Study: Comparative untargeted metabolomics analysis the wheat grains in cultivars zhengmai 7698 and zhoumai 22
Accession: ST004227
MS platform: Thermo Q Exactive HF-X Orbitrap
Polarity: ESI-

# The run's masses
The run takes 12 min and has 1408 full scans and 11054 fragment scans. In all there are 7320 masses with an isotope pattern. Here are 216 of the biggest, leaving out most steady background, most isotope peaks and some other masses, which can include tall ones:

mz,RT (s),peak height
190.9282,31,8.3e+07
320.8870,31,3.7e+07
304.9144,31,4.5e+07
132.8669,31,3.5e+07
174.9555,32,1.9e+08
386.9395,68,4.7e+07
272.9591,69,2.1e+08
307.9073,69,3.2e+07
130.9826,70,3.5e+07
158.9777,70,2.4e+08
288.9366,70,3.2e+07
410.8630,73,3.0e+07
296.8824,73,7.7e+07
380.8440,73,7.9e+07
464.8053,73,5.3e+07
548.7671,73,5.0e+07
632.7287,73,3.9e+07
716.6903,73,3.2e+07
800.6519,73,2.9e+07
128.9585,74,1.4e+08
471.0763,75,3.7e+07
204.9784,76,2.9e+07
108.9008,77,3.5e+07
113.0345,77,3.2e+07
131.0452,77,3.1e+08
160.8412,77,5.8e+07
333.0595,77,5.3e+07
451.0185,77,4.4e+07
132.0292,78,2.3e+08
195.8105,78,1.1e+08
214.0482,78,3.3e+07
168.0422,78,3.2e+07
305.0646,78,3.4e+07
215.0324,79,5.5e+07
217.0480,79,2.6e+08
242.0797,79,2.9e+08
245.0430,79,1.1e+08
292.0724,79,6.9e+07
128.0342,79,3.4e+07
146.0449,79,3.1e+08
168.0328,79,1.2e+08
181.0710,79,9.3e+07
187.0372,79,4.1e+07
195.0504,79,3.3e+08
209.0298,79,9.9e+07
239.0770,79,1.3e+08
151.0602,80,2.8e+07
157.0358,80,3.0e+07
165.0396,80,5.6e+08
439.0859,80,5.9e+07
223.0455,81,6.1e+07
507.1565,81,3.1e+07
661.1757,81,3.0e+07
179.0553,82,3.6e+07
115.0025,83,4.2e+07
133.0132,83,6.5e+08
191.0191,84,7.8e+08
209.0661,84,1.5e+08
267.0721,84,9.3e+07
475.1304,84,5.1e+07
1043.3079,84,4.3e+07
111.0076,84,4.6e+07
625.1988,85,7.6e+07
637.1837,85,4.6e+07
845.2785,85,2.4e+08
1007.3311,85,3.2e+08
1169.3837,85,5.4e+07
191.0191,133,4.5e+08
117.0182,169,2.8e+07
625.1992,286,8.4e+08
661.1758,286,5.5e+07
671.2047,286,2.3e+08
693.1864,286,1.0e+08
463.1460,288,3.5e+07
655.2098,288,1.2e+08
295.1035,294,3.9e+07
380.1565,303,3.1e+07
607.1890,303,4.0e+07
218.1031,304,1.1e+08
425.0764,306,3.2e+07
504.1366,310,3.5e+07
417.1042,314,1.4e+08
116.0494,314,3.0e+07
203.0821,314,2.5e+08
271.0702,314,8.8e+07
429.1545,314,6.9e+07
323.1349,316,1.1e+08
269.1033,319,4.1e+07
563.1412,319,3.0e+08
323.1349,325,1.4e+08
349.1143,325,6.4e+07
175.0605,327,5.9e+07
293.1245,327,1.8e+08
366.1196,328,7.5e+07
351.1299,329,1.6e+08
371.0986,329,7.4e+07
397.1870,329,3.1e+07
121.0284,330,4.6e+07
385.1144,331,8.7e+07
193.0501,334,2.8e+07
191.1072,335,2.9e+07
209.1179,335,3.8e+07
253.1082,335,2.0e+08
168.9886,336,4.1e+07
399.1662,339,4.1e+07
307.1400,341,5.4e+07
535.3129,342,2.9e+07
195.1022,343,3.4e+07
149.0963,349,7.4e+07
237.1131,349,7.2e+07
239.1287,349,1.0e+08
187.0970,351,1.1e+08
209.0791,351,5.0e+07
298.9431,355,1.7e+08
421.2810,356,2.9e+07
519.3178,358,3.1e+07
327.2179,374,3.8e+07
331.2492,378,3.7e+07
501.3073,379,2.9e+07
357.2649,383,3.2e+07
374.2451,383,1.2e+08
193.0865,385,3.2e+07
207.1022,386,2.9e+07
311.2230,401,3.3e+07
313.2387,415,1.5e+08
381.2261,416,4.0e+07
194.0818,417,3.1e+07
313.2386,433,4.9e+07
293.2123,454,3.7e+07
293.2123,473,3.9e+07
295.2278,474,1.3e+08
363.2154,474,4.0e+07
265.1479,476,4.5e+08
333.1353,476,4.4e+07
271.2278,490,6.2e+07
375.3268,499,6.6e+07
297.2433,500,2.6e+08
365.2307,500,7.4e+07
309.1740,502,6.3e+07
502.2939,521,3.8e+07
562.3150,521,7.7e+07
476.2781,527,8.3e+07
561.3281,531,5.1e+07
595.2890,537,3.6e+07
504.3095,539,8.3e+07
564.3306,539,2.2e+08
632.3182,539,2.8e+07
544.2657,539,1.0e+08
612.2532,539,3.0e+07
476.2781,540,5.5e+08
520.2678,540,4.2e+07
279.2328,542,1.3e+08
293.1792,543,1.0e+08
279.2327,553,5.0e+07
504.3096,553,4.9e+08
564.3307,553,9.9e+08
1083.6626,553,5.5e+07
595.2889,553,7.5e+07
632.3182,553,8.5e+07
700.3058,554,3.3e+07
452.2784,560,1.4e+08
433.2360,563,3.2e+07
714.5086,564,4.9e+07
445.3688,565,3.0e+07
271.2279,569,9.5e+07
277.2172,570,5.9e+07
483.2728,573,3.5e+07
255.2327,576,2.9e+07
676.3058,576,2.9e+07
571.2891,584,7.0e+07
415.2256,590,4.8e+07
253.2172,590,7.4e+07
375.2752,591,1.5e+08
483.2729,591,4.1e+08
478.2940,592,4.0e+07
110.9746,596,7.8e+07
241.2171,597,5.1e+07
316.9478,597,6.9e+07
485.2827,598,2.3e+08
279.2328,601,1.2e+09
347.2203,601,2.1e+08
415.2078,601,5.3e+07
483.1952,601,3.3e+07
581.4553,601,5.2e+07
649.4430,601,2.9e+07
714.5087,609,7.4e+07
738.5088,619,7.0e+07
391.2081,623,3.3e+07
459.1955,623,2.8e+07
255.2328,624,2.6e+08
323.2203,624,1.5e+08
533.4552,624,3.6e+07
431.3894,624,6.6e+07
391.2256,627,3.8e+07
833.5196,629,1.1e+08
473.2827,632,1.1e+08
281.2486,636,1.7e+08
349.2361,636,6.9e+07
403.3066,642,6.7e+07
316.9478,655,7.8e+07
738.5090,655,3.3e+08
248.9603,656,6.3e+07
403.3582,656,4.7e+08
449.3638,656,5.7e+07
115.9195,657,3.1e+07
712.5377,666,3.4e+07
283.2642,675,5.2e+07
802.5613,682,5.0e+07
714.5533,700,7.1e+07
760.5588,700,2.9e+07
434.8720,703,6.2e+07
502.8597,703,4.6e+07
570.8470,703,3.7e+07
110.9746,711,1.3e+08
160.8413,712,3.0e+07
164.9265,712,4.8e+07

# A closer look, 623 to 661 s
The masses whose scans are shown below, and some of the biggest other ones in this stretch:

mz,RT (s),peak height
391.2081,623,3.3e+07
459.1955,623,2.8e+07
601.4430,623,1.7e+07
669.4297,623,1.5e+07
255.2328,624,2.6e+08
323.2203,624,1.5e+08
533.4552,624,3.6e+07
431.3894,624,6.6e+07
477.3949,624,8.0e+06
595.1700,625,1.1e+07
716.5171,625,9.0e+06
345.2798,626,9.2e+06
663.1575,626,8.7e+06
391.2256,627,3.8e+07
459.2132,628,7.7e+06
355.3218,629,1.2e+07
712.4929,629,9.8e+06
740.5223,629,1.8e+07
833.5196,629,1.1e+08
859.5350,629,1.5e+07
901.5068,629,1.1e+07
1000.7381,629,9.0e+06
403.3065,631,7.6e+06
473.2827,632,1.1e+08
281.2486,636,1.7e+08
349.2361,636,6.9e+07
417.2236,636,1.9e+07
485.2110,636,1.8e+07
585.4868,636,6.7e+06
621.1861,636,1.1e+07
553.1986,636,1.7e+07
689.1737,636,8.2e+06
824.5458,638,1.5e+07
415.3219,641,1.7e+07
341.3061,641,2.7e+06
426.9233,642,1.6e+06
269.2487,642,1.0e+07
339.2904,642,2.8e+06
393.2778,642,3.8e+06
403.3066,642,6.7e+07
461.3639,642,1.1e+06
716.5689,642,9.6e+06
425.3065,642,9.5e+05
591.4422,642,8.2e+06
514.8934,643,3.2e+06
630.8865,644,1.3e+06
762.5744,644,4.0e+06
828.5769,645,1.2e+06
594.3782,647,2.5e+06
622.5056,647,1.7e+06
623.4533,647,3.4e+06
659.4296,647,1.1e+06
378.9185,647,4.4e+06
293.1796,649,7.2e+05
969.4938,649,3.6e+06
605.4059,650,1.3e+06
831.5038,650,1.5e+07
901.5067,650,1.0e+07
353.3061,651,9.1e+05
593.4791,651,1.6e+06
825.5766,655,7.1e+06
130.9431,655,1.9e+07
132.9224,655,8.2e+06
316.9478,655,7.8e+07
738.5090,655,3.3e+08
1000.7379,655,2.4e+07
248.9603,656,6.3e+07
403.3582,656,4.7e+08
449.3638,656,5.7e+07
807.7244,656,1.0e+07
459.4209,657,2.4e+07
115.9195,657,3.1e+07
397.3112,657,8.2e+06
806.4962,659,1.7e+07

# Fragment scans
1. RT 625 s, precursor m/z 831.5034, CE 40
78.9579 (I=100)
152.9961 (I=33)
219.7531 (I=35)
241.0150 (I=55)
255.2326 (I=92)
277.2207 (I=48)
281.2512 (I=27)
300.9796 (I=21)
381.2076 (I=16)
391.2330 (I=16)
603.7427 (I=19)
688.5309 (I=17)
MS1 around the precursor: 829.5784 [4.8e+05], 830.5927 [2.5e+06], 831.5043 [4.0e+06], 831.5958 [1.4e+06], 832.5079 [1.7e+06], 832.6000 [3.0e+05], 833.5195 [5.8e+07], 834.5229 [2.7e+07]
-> Ion formula probably C43H76O13P-. A better scan would help confirm this.

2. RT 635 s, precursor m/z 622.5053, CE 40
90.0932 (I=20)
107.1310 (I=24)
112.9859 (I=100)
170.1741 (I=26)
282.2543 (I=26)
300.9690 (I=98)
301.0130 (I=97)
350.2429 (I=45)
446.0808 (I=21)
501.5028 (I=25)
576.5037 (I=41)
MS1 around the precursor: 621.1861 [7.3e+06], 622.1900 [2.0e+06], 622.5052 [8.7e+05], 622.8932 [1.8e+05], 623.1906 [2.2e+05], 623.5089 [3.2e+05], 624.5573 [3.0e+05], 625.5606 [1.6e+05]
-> Reads as inorganic or metal-containing ion. A better scan would help confirm this. The spectrum may be mixed.

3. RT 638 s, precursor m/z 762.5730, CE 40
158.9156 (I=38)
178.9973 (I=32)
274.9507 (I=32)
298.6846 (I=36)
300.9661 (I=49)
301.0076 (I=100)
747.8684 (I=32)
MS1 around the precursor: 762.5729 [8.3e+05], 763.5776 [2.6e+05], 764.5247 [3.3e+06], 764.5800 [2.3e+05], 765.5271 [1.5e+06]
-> Ion formula probably C41H80NO11-. This ion alone may not settle the call. Some main peaks are unassigned, so the spectrum may be mixed.

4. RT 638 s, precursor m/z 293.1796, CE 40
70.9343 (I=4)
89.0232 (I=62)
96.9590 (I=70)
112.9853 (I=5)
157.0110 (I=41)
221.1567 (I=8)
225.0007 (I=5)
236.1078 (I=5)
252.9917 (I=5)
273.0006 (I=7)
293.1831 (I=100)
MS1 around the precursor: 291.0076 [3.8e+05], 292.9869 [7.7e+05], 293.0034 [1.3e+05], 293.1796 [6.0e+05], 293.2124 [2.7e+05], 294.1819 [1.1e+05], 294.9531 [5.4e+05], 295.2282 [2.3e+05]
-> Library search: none. Formula candidates: C14H29O4S- 0.66. The first would be C14H30O4S as [M-H]-. If C14H29O4S-: assigned ions: 221.1567 C11H25O2S-, 96.9590 HO4S-, 89.0232 C3H5O3-. The spectrum may be mixed.

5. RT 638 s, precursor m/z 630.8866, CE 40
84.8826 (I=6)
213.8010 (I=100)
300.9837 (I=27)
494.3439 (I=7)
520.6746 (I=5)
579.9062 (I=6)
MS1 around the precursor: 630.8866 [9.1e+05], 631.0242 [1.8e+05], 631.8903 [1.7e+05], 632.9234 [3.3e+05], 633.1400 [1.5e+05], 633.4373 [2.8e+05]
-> Reads as inorganic or metal-containing ion.

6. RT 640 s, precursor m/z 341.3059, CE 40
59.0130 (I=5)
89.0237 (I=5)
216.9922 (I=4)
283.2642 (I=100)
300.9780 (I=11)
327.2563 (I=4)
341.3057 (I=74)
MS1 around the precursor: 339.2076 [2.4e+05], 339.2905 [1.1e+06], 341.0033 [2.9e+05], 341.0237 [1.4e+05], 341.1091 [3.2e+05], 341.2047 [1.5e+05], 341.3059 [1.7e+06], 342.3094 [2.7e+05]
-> The ion is C21H41O3-.

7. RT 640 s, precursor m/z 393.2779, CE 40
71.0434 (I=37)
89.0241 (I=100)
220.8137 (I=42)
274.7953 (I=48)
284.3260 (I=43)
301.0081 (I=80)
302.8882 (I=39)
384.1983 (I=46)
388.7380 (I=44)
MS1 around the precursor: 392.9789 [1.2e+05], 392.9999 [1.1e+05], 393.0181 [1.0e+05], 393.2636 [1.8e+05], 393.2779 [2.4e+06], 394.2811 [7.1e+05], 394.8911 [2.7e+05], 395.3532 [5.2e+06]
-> The ion is C25H38NaO2-. This ion alone may not settle the call. Some main peaks are unassigned, so the spectrum may be mixed.

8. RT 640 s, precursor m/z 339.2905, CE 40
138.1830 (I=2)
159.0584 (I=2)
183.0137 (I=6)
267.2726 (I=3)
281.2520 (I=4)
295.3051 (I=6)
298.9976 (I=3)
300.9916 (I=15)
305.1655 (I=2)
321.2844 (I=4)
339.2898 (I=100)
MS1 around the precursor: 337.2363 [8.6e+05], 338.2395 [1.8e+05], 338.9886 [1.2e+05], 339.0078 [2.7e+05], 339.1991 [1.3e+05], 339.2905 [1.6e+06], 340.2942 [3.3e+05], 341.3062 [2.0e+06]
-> Ion formula probably C21H39O3-. A better scan would help confirm this.

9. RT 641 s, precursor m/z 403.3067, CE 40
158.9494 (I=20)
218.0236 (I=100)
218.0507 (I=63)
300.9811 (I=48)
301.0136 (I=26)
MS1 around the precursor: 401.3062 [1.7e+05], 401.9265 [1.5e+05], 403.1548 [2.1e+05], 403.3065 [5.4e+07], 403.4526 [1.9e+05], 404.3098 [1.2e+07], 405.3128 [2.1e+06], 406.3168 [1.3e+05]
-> Ion formula probably C22H43O6-. Some main peaks are unassigned, so the spectrum may be mixed.

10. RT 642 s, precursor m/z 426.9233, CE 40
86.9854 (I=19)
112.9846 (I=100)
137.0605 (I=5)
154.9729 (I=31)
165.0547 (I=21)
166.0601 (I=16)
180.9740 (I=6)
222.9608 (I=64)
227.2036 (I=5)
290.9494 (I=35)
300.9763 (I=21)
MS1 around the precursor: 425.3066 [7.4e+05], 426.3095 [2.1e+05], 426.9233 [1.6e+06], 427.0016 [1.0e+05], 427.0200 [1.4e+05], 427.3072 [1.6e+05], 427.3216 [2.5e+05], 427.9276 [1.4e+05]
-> Reads as inorganic or metal-containing ion.

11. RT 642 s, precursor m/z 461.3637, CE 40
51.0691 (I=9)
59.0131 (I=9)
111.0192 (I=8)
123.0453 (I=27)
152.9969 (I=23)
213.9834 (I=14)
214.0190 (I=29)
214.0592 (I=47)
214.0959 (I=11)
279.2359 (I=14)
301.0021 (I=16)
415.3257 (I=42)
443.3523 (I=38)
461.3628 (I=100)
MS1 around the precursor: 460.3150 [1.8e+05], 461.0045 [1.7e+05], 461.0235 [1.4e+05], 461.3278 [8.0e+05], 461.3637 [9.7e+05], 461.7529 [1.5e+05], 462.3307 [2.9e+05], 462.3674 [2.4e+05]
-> Ion formula probably C29H49O4-. The spectrum may be mixed.

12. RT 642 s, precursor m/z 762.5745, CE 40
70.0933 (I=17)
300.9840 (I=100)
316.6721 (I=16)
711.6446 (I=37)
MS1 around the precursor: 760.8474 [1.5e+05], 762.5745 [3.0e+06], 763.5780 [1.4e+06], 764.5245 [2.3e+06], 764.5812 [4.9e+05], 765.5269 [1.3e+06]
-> Ion formula probably C41H80NO11-.

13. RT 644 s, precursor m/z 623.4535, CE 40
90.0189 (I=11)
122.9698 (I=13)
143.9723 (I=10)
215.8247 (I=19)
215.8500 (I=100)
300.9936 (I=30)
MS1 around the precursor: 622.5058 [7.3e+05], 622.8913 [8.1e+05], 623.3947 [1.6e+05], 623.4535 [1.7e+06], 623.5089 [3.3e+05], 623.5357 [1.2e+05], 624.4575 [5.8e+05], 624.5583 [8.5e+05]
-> Ion formula probably C36H63O8-. A better scan would help confirm this. Some main peaks are unassigned, so the spectrum may be mixed.

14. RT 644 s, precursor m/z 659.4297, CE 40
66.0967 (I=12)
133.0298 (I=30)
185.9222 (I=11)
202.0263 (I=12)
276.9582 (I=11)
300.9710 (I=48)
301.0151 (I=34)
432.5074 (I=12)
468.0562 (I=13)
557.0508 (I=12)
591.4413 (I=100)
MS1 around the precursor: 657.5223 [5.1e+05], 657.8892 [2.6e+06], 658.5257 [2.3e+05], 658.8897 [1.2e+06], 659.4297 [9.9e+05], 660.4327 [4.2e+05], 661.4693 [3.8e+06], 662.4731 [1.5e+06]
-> Ion formula probably C40H60NaO6-. This ion alone may not settle the call. The spectrum may be mixed.

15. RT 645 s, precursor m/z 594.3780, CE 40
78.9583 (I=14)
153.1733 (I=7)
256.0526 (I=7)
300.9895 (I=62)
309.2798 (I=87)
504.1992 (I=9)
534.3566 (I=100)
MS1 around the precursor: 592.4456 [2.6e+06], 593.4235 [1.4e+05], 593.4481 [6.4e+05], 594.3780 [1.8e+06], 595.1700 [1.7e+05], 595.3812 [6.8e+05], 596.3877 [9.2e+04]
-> The ion is C29H57NO9P-.

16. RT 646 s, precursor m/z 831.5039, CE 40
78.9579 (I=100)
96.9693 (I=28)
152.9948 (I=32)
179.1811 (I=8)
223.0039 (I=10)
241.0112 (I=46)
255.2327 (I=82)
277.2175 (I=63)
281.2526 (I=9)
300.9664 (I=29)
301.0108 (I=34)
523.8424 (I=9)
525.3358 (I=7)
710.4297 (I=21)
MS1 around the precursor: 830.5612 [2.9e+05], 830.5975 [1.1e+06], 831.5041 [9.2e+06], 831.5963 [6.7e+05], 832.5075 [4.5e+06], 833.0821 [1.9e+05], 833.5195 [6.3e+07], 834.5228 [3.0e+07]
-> C43H76O13P-; most likely C43H77O13P as [M-H]-. No structure assigned.

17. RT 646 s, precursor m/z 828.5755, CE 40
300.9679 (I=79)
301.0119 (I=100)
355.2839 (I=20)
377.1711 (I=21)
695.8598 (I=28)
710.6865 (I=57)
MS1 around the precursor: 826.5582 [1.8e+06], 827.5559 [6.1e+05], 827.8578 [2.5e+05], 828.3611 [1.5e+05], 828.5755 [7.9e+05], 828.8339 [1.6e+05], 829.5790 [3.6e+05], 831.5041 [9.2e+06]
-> Ion formula probably C45H83NO10P-. Some main peaks are unassigned, so the spectrum may be mixed.

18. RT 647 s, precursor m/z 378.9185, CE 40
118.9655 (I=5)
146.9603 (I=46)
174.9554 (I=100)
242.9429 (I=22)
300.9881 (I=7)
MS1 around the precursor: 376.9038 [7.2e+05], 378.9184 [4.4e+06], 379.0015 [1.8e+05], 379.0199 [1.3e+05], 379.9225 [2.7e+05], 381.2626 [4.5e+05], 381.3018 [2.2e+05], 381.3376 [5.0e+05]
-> Reads as inorganic or metal-containing ion.

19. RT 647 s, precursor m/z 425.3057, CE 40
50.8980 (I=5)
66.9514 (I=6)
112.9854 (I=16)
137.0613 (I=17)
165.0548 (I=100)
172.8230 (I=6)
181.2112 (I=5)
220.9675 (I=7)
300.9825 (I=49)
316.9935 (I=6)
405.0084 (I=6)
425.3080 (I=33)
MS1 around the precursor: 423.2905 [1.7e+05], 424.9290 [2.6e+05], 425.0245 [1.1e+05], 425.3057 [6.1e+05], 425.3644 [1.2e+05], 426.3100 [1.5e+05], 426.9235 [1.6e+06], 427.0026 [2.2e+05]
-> C28H41O3-; most likely C28H42O3 as [M-H]-. No structure assigned. A better scan would help confirm this.
Peak formulas, by exact mass:
  165.0548: C9H9O3-
  425.3080: C28H41O3- (precursor)
Possible structures for C28H42O3 [M-H]- (probability):
  8% CC(C)=CCCC(C)=CCCC(C)=CCCC1(C)CCc2c(C)c(C)c(O)c(O)c2O1
  6% CC(C)=CCCC(C)=CCCC(C)=CCCC1(C)CCc2c(CO)c(O)cc(C)c2O1
  5% CC(C)=CCCC(C)=CCCC(C)=CCCC1(C)CCc2cc(O)c(CO)c(C)c2O1
  4% CC(C)=CCCC(C)=CCCC(C)=CCCC1(C)CC(O)c2cc(O)c(C)c(C)c2O1
  77% not listed

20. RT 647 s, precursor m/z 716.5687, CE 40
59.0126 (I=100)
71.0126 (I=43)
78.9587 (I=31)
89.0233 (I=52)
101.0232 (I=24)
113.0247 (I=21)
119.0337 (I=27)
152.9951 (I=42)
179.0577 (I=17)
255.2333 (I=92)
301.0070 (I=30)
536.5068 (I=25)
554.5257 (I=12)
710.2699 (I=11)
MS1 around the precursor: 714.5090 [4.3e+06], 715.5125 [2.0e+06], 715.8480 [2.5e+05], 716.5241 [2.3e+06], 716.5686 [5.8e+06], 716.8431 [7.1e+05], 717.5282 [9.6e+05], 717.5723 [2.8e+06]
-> Likely the lipid HexCer 34:0;O3 (C40H79NO9, [M-H]-). A better scan would help confirm this.
Peak formulas, by exact mass:
  59.0126: C2H3O2-
  71.0126: C3H3O2-
  89.0233: C3H5O3-
  101.0232: C4H5O3-
  119.0337: C4H7O4-
  179.0577: C9H9NO3-•
  554.5257: C38H68NO-

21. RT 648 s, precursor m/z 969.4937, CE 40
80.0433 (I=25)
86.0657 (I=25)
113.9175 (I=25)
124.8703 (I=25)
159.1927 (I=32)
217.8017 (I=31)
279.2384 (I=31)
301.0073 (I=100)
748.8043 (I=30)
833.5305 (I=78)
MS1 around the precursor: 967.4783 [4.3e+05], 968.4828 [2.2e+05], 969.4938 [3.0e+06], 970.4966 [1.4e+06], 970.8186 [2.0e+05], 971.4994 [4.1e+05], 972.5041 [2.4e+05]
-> Tentatively the lipid PI 36:5 (C45H77O13P, [M+CF3COO]-). This ion alone may not settle the call.
Peak formulas, by exact mass:
  833.5305: C45H76F3O10-

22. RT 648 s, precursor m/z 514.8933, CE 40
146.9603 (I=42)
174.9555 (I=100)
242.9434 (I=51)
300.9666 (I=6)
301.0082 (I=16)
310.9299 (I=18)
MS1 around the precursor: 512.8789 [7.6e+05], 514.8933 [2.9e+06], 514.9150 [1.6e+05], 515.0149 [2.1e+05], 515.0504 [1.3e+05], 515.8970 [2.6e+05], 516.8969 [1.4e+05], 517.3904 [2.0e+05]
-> Reads as inorganic or metal-containing ion. A better scan would help confirm this.

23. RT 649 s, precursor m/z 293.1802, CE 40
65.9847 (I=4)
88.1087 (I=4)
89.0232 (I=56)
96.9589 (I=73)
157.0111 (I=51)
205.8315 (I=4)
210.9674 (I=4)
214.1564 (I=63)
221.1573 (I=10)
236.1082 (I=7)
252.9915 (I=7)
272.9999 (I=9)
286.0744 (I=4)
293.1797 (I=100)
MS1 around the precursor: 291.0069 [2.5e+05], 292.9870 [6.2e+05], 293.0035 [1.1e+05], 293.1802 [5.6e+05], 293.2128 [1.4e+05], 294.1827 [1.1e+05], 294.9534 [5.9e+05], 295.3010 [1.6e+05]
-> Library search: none. Formula candidates: C14H29O4S- 0.21. The spectrum may be mixed.

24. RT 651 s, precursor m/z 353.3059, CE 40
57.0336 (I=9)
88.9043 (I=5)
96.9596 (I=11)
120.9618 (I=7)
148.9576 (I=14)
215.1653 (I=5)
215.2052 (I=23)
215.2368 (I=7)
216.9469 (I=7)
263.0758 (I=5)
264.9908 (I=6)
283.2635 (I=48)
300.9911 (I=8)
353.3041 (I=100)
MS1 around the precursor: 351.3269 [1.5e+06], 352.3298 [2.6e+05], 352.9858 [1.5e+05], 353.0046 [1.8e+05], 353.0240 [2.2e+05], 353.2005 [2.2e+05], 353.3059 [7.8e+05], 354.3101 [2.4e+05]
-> Ion formula probably C22H41O3-.

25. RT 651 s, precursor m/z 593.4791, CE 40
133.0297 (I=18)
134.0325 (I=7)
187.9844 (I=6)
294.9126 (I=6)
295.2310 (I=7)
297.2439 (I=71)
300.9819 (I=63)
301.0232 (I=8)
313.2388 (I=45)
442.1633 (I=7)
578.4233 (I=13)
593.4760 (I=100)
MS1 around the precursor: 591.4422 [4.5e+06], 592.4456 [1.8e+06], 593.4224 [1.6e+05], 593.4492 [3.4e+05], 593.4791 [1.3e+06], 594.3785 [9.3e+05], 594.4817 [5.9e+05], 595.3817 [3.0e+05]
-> Ion formula probably C36H65O6-.

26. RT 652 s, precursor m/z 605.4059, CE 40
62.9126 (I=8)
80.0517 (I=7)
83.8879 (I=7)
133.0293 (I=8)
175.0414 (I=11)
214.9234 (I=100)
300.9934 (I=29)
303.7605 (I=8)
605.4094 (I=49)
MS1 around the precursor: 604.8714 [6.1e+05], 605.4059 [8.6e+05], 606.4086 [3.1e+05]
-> Ion formula probably C35H57O8-. Some main peaks are unassigned, so the spectrum may be mixed.

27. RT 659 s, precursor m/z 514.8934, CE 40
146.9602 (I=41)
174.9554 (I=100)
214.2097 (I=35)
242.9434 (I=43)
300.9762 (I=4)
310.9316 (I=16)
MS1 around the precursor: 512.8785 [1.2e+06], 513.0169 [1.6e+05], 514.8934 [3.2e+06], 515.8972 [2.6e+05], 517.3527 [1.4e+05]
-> Reads as inorganic or metal-containing ion. A better scan would help confirm this.

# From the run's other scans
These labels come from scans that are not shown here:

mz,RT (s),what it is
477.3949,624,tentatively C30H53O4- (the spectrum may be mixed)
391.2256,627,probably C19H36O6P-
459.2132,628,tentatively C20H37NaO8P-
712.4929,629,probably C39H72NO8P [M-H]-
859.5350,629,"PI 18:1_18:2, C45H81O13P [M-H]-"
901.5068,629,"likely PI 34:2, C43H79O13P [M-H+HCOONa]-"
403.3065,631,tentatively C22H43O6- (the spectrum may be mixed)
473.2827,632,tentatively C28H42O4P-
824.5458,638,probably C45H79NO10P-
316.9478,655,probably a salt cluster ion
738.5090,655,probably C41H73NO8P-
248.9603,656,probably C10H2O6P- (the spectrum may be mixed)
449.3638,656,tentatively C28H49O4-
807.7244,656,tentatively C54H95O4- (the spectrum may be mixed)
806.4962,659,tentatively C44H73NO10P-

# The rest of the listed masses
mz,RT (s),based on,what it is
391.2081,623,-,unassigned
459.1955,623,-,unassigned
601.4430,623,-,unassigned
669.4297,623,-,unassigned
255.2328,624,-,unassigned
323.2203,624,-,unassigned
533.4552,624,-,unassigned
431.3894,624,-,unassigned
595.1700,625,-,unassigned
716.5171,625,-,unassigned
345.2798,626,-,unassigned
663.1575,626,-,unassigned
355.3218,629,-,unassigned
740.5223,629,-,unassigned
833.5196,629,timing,probably [M-H]- of the molecule that gives 901.5068 (likely PI 34:2)
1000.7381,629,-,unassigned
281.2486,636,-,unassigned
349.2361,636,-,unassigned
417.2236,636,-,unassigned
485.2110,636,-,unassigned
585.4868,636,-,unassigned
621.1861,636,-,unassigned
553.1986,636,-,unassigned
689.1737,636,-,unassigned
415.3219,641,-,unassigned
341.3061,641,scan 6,probably C21H41O3-
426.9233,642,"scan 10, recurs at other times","probably an inorganic or metal-containing ion (perhaps background, or a peak's tail)"
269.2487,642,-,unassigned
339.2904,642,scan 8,tentatively C21H39O3-
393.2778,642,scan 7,probably C25H38NaO2- (the spectrum may be mixed)
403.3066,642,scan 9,tentatively C22H43O6- (the spectrum may be mixed)
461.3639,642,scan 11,tentatively C29H49O4- (the spectrum may be mixed)
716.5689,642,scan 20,"likely HexCer 34:0;O3, C40H79NO9 [M-H]-"
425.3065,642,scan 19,probably C28H42O3 [M-H]-
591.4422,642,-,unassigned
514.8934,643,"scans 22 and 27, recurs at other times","probably an inorganic or metal-containing ion (perhaps background, or a peak's tail)"
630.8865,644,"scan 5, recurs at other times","probably an inorganic or metal-containing ion (perhaps background, or a peak's tail)"
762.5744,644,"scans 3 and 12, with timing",probably [M+HCOO]- of the molecule that gives 716.5689 (likely HexCer 34:0;O3)
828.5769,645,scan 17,tentatively C45H83NO10P- (the spectrum may be mixed)
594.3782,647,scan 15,probably C29H57NO9P-
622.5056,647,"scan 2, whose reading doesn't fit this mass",unassigned
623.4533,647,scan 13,tentatively C36H63O8- (the spectrum may be mixed)
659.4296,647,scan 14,tentatively C40H60NaO6- (the spectrum may be mixed)
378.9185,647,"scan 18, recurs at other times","probably an inorganic or metal-containing ion (perhaps background, or a peak's tail)"
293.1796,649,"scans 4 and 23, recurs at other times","unassigned (perhaps background, or a peak's tail)"
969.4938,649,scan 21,"tentatively PI 36:5, C45H77O13P [M+CF3COO]-"
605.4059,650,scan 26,tentatively C35H57O8- (the spectrum may be mixed)
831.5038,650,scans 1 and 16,probably C43H77O13P [M-H]-
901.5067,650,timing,probably [M+HCOO]- of the molecule that gives 969.4938 (tentatively PI 36:5)
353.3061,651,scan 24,tentatively C22H41O3-
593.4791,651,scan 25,tentatively C36H65O6-
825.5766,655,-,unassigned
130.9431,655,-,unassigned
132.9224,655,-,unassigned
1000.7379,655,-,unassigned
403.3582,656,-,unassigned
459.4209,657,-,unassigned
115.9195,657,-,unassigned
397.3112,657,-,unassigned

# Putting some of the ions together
- At 629 s, 2 masses probably come from one molecule, likely PI 34:2 (C43H79O13P): 901.5068 [M-H+HCOONa]- and 833.5196 [M-H]-.
- At 642 s, 2 masses probably come from one molecule, likely HexCer 34:0;O3 (C40H79NO9): 716.5689 [M-H]- and 762.5744 [M+HCOO]-.
- At 649 s, 2 masses probably come from one molecule, tentatively PI 36:5 (C45H77O13P): 969.4938 [M+CF3COO]- and 901.5067 [M+HCOO]-.